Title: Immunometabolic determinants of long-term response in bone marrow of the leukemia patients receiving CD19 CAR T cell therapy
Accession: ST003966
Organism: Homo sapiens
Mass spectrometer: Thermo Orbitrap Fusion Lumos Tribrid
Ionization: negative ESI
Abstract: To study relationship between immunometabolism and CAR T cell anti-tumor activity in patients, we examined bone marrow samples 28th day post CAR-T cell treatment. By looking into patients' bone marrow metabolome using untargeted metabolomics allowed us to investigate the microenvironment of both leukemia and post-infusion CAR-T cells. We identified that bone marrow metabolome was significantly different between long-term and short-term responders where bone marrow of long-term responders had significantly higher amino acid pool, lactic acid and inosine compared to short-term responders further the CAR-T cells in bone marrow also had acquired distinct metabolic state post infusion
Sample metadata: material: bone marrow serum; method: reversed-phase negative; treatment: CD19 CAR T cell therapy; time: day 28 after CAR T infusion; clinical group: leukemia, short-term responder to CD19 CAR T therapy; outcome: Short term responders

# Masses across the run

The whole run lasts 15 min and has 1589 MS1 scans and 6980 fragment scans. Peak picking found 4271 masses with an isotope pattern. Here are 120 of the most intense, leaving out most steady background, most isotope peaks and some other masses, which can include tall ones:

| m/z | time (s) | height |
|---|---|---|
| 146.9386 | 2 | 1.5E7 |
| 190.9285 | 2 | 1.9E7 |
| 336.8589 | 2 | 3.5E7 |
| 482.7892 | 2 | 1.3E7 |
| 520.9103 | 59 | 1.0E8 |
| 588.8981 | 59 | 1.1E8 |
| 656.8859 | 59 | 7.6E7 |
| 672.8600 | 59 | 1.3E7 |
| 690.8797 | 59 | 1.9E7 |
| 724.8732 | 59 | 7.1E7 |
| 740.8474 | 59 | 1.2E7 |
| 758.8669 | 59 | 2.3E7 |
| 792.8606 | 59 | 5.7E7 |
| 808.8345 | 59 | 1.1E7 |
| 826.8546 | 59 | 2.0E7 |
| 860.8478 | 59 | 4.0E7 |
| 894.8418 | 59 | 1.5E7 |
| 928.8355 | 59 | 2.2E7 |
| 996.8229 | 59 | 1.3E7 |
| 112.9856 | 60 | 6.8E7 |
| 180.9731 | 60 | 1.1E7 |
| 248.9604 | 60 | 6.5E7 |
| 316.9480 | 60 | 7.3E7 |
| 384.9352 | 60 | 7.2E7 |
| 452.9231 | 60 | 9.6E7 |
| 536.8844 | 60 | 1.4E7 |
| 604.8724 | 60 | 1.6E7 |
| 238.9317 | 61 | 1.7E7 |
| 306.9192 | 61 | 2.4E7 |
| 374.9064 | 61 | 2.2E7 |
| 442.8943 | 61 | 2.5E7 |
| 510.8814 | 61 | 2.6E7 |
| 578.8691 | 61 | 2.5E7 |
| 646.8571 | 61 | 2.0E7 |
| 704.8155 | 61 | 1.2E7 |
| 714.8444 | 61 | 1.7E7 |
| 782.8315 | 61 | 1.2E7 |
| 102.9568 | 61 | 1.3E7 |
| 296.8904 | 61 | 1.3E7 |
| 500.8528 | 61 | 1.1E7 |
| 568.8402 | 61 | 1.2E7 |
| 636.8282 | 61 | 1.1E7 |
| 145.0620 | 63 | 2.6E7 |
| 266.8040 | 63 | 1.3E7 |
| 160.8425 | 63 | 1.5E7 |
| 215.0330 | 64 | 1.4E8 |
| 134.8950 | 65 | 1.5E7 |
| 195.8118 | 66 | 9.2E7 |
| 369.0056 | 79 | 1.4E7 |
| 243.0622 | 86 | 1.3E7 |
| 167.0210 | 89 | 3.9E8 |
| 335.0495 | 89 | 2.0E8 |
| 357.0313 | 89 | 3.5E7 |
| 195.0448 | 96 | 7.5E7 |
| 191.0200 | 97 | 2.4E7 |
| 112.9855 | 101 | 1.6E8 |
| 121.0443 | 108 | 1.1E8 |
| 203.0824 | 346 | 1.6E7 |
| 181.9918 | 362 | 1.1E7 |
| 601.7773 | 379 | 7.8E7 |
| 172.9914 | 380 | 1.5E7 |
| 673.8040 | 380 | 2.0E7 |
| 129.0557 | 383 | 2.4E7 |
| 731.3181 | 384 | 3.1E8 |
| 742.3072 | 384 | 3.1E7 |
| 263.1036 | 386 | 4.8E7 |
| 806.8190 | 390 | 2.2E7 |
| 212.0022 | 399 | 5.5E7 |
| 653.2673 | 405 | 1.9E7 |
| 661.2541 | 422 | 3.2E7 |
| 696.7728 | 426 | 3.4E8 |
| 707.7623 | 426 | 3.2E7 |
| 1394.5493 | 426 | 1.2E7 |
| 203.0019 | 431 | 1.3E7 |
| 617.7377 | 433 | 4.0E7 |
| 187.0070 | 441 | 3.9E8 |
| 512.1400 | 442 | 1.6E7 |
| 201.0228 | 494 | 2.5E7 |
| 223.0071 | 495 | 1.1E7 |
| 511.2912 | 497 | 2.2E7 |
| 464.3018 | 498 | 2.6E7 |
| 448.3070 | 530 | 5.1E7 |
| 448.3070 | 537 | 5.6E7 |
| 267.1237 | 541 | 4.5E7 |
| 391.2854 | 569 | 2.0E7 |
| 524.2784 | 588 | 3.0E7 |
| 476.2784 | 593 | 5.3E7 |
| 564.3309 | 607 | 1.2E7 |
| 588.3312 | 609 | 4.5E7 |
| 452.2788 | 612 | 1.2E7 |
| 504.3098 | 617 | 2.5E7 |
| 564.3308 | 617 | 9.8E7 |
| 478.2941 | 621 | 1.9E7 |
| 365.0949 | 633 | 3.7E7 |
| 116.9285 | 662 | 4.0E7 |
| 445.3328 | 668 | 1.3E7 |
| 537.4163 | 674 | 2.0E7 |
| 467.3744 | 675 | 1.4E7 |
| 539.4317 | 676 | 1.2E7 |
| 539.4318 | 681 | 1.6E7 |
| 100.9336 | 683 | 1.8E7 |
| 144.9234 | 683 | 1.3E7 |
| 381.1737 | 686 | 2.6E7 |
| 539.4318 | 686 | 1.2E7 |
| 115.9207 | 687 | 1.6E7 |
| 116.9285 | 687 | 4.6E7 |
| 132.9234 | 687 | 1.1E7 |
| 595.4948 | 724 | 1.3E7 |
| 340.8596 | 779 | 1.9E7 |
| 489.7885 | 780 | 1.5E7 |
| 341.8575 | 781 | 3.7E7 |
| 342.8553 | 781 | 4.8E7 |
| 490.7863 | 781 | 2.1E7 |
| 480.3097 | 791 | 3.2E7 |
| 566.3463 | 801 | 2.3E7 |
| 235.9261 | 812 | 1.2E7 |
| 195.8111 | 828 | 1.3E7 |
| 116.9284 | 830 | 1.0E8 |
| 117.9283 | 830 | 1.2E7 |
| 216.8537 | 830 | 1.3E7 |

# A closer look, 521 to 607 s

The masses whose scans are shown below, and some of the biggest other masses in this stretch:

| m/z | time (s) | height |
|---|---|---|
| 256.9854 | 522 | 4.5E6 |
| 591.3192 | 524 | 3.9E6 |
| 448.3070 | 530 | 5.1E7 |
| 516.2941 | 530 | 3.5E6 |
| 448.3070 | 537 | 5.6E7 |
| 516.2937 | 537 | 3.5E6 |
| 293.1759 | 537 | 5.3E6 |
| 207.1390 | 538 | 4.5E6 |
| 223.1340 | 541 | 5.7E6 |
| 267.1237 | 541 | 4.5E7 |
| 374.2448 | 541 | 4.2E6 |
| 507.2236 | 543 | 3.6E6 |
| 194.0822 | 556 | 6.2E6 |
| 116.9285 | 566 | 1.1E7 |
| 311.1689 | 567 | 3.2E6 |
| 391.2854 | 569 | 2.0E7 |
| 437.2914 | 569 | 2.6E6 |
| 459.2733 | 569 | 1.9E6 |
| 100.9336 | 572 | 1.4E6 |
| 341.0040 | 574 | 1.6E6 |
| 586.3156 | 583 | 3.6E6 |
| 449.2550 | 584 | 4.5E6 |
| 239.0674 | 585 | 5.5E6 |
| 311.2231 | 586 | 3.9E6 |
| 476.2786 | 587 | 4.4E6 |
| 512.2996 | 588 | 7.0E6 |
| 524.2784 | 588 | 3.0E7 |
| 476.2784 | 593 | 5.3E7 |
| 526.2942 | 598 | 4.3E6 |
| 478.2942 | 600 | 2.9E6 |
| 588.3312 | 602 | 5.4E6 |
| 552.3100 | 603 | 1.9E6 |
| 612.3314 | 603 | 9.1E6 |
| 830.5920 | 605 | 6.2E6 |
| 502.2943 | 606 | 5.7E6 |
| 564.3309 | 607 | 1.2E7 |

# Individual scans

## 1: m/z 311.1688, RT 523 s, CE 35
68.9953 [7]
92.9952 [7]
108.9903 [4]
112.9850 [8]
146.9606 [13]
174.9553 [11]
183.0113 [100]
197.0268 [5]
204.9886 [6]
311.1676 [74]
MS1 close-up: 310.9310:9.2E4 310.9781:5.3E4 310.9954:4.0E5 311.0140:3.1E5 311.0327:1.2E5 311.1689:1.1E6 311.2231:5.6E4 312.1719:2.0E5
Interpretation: C17H27O3S-; most likely C17H28O3S as [M-H]-. No structure assigned. Class: Benzene and substituted derivatives.
Structure candidates for C17H28O3S [M-H]-, most likely first:
  4-undecan-3-ylbenzenesulfonic acid, CCCCCCCCC(CC)c1ccc(S(=O)(=O)O)cc1, p=0.12
  4-undecan-6-ylbenzenesulfonic acid, CCCCCC(CCCCC)c1ccc(S(=O)(=O)O)cc1, p=0.11
  4-undecan-2-ylbenzenesulfonic acid, CCCCCCCCCC(C)c1ccc(S(=O)(=O)O)cc1, p=0.06
  C11-LAS, CCCCCCC(CCCC)c1ccc(S(=O)(=O)O)cc1, p=0.05
  something else, p=0.66
Fragment ions:
  m/z 311.1676 precursor
  m/z 197.0268 C9H9O3S-
  m/z 183.0113 C8H7O3S-

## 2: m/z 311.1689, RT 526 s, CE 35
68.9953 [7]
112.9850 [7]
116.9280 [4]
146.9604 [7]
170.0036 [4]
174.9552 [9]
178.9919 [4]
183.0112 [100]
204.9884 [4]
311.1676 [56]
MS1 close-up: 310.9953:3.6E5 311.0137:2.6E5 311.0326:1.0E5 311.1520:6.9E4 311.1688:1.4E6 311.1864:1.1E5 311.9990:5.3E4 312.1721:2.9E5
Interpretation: C17H27O3S-; most likely C17H28O3S as [M-H]-. No structure assigned. Class: Benzene and substituted derivatives.
Structure candidates for C17H28O3S [M-H]-, most likely first:
  4-undecan-3-ylbenzenesulfonic acid, CCCCCCCCC(CC)c1ccc(S(=O)(=O)O)cc1, p=0.12
  4-undecan-6-ylbenzenesulfonic acid, CCCCCC(CCCCC)c1ccc(S(=O)(=O)O)cc1, p=0.11
  4-undecan-2-ylbenzenesulfonic acid, CCCCCCCCCC(C)c1ccc(S(=O)(=O)O)cc1, p=0.06
  C11-LAS, CCCCCCC(CCCC)c1ccc(S(=O)(=O)O)cc1, p=0.05
  something else, p=0.66
Fragment ions:
  m/z 311.1676 precursor
  m/z 183.0112 C8H7O3S-

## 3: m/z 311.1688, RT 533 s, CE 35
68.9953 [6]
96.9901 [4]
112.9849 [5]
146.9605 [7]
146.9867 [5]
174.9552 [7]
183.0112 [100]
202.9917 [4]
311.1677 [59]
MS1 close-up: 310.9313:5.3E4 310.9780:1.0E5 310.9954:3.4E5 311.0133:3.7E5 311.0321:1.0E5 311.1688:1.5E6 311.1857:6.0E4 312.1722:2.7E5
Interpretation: C17H27O3S-; most likely C17H28O3S as [M-H]-. No structure assigned. Class: Benzene and substituted derivatives.
Structure candidates for C17H28O3S [M-H]-, most likely first:
  4-undecan-3-ylbenzenesulfonic acid, CCCCCCCCC(CC)c1ccc(S(=O)(=O)O)cc1, p=0.12
  4-undecan-6-ylbenzenesulfonic acid, CCCCCC(CCCCC)c1ccc(S(=O)(=O)O)cc1, p=0.11
  4-undecan-2-ylbenzenesulfonic acid, CCCCCCCCCC(C)c1ccc(S(=O)(=O)O)cc1, p=0.06
  C11-LAS, CCCCCCC(CCCC)c1ccc(S(=O)(=O)O)cc1, p=0.05
  something else, p=0.66
Fragment ions:
  m/z 311.1677 precursor
  m/z 183.0112 C8H7O3S-

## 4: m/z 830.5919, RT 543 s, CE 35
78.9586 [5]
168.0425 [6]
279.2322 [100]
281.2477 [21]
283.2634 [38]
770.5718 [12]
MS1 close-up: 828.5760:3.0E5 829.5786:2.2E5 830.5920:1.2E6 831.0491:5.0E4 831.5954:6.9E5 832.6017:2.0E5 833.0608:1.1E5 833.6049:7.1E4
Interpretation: C45H85NO10P-; most likely C44H84NO8P as [M+HCOO]-. No structure assigned. Class: Glycerophospholipids.
Fragment ions:
  m/z 283.2634 C18H35O2-
  m/z 281.2477 C18H33O2-
  m/z 279.2322 C18H31O2-
  m/z 168.0425 C4H11NO4P-
  m/z 78.9586 O3P-

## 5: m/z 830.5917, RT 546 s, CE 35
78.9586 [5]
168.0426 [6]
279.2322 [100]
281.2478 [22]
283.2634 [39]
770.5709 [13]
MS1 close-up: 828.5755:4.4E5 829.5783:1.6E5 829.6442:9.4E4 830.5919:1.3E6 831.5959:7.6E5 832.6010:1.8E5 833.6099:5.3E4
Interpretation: [M+HCOO]- of PC 36:2, C44H84NO8P (rule-based lipid annotation).
Fragment ions:
  m/z 283.2634 C18H35O2-
  m/z 281.2478 C18H33O2-
  m/z 279.2322 C18H31O2-
  m/z 168.0426 C4H11NO4P-
  m/z 78.9586 O3P-

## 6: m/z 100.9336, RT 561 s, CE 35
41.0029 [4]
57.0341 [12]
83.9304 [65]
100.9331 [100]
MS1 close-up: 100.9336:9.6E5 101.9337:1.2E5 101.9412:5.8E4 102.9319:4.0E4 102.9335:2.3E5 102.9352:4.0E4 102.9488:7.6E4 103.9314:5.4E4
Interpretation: No annotation.

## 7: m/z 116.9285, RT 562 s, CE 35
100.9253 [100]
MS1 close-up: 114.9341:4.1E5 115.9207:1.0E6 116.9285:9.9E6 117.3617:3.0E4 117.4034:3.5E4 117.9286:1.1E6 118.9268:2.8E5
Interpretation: Reads as inorganic or metal-containing ion.

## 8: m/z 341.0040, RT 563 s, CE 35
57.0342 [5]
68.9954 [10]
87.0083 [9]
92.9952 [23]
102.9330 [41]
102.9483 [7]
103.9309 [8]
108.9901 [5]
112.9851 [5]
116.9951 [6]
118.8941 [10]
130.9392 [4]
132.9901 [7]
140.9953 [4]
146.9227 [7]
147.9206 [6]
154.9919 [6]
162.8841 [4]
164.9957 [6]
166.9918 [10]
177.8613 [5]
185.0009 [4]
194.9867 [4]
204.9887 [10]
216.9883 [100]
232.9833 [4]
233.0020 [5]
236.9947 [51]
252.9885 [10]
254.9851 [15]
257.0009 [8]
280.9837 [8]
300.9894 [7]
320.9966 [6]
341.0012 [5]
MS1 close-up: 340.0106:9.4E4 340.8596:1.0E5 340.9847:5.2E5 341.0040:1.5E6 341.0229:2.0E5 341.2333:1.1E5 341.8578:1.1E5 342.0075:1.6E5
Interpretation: No confident match or formula.

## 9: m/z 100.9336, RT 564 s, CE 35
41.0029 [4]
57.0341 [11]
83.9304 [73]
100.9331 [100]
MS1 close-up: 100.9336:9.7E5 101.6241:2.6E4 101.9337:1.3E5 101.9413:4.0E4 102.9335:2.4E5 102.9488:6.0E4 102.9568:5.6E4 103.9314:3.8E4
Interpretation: No confident match or formula.

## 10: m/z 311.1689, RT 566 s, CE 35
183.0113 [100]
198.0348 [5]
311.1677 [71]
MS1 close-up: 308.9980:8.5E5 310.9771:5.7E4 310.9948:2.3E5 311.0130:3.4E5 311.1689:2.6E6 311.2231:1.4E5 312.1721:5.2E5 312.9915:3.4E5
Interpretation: C17H27O3S-; most likely C17H28O3S as [M-H]-. No structure assigned. Class: Benzene and substituted derivatives.
Structure candidates for C17H28O3S [M-H]-, most likely first:
  4-undecan-3-ylbenzenesulfonic acid, CCCCCCCCC(CC)c1ccc(S(=O)(=O)O)cc1, p=0.13
  4-undecan-6-ylbenzenesulfonic acid, CCCCCC(CCCCC)c1ccc(S(=O)(=O)O)cc1, p=0.11
  C11-LAS, CCCCCCC(CCCC)c1ccc(S(=O)(=O)O)cc1, p=0.07
  4-undecan-2-ylbenzenesulfonic acid, CCCCCCCCCC(C)c1ccc(S(=O)(=O)O)cc1, p=0.07
  something else, p=0.62
Fragment ions:
  m/z 311.1677 precursor
  m/z 183.0113 C8H7O3S-

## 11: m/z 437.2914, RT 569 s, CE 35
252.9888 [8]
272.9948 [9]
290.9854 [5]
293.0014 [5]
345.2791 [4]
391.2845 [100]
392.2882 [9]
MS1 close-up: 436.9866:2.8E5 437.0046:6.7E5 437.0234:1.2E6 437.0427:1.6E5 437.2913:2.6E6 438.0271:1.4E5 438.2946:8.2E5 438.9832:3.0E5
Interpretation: The ion is C25H41O6-. Class: Steroids and steroid derivatives. This ion alone may not settle the call.
Fragment ions:
  m/z 391.2845 C24H39O4-
  m/z 345.2791 C23H37O2-

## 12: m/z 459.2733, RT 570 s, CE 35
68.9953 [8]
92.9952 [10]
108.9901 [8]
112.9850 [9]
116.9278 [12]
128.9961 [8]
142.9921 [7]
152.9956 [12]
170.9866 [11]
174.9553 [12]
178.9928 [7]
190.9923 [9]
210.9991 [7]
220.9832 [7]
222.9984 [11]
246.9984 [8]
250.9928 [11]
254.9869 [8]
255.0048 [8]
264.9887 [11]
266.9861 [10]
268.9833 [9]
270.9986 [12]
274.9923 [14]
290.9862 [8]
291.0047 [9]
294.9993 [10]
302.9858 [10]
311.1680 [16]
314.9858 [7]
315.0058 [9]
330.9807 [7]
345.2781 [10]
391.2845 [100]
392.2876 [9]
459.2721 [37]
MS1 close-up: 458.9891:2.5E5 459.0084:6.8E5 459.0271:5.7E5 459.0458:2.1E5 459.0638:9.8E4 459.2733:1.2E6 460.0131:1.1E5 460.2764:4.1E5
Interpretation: Elutes with scan 11, and the two masses fit one molecule, C24H40O4, as [M+HCOO]- there and [M-H+HCOONa]- here. That would make the ion C25H40NaO6-.
Fragment ions:
  m/z 459.2721 precursor
  m/z 391.2845 C24H39O4-
  m/z 345.2781 C23H37O2-
  m/z 112.9850 C2H2NaO4-
  m/z 108.9901 C3H2NaO3-
  m/z 92.9952 C3H2NaO2-
  m/z 68.9953 CH2NaO2-

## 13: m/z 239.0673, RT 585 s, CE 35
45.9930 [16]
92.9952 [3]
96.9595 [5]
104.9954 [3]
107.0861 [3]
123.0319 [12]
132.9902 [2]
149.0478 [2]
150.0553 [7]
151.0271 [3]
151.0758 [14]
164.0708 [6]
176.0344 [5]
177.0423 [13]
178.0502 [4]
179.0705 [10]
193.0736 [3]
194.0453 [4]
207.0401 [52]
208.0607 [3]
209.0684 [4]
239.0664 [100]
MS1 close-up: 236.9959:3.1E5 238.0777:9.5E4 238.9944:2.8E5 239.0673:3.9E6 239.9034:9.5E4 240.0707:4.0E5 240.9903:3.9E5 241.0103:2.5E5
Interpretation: The ion is C10H11N2O5-. Class: Phenols.
Fragment ions:
  m/z 239.0664 precursor
  m/z 207.0401 C9H7N2O4-
  m/z 194.0453 C9H8NO4-
  m/z 178.0502 C9H8NO3-
  m/z 177.0423 C9H7NO3-•
  m/z 176.0344 C9H6NO3-
  m/z 164.0708 C9H10NO2-
  m/z 151.0758 C9H11O2-
  m/z 150.0553 C8H8NO2-
  m/z 123.0319 C6H5NO2-•
  m/z 107.0861 C8H11-

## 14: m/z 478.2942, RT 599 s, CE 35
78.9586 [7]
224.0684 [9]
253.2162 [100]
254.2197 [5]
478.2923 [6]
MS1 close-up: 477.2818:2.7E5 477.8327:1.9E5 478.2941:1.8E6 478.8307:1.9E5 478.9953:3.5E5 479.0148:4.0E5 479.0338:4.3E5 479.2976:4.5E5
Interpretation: C23H45NO7P-; most likely C23H46NO7P as [M-H]-. No structure assigned. Class: Glycerophospholipids.
Structure candidates for C23H46NO7P [M-H]-, most likely first:
  CCCCCCC=CCCCCCCCC(=O)OCC(O)COP(=O)(O)OCCN(C)C (in silico), p=0.15
  something else, p=0.85
Fragment ions:
  m/z 478.2923 precursor
  m/z 253.2162 C16H29O2-
  m/z 224.0684 C7H15NO5P-
  m/z 78.9586 O3P-

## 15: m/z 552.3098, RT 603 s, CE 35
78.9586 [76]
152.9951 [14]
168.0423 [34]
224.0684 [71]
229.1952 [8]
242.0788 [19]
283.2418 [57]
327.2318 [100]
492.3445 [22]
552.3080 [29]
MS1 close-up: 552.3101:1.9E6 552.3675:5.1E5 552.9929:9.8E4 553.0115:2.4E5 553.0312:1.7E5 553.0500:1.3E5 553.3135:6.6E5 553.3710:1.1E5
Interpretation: The ion is C29H47NO7P-. Class: Glycerophospholipids.
Fragment ions:
  m/z 552.3080 precursor
  m/z 327.2318 C22H31O2-
  m/z 283.2418 C21H31-
  m/z 242.0788 C7H17NO6P-
  m/z 229.1952 C17H25-
  m/z 224.0684 C7H15NO5P-
  m/z 168.0423 C4H11NO4P-
  m/z 152.9951 C3H6O5P-
  m/z 78.9586 O3P-

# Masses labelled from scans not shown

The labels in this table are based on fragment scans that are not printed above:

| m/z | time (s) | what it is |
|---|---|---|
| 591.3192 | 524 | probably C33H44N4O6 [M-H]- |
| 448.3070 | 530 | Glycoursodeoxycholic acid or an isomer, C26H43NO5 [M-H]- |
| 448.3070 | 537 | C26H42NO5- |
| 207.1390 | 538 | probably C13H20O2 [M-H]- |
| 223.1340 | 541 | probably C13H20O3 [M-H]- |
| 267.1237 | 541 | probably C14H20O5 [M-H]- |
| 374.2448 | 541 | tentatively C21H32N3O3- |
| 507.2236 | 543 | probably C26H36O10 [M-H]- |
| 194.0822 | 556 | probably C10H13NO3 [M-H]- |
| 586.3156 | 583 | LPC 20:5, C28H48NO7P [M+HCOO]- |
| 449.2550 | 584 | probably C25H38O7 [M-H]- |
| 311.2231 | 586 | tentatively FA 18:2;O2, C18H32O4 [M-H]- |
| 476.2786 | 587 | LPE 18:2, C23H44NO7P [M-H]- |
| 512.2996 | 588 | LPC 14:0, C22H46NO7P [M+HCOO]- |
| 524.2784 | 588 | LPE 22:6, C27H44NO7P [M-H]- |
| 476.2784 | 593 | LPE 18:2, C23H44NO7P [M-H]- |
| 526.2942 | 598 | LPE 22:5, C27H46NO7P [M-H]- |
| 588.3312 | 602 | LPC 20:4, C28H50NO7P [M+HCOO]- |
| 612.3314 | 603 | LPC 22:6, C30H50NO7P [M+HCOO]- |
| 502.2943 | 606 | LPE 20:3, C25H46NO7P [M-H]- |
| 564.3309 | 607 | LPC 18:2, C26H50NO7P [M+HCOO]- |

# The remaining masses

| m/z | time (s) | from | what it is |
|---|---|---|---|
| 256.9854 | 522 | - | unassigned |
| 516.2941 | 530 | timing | probably [M-H+HCOONa]- of the molecule that gives 448.3070 (Glycoursodeoxycholic acid or an isomer) |
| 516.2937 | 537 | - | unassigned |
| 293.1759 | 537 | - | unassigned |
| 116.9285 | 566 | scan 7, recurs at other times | probably an inorganic or metal-containing ion (perhaps background, or a peak's tail) |
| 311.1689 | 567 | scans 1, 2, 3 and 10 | probably C17H28O3S [M-H]- |
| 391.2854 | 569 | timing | probably [M-H]- of the molecule that gives 437.2914 (C24H40O4) |
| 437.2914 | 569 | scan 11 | probably C25H41O6-, which with 391.2854 and 459.2733 fits [M+HCOO]- of C24H40O4 |
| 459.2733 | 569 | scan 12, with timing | probably [M-H+HCOONa]- of the molecule that gives 437.2914 (C24H40O4) |
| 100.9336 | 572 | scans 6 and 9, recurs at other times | unassigned (perhaps background, or a peak's tail) |
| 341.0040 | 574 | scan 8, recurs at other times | unassigned (perhaps background, or a peak's tail) |
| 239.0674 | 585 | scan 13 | C10H11N2O5- |
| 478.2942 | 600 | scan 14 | probably C23H46NO7P [M-H]- |
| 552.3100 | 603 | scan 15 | C29H47NO7P- |
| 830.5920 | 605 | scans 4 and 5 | PC 36:2, C44H84NO8P [M+HCOO]- |

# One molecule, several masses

- At 530 s, 2 masses probably come from one molecule, Glycoursodeoxycholic acid or an isomer (C26H43NO5): 448.3070 [M-H]- and 516.2941 [M-H+HCOONa]-.
- At 569 s, 3 masses probably come from one molecule, C24H40O4: 437.2914 [M+HCOO]-, 391.2854 [M-H]- and 459.2733 [M-H+HCOONa]-.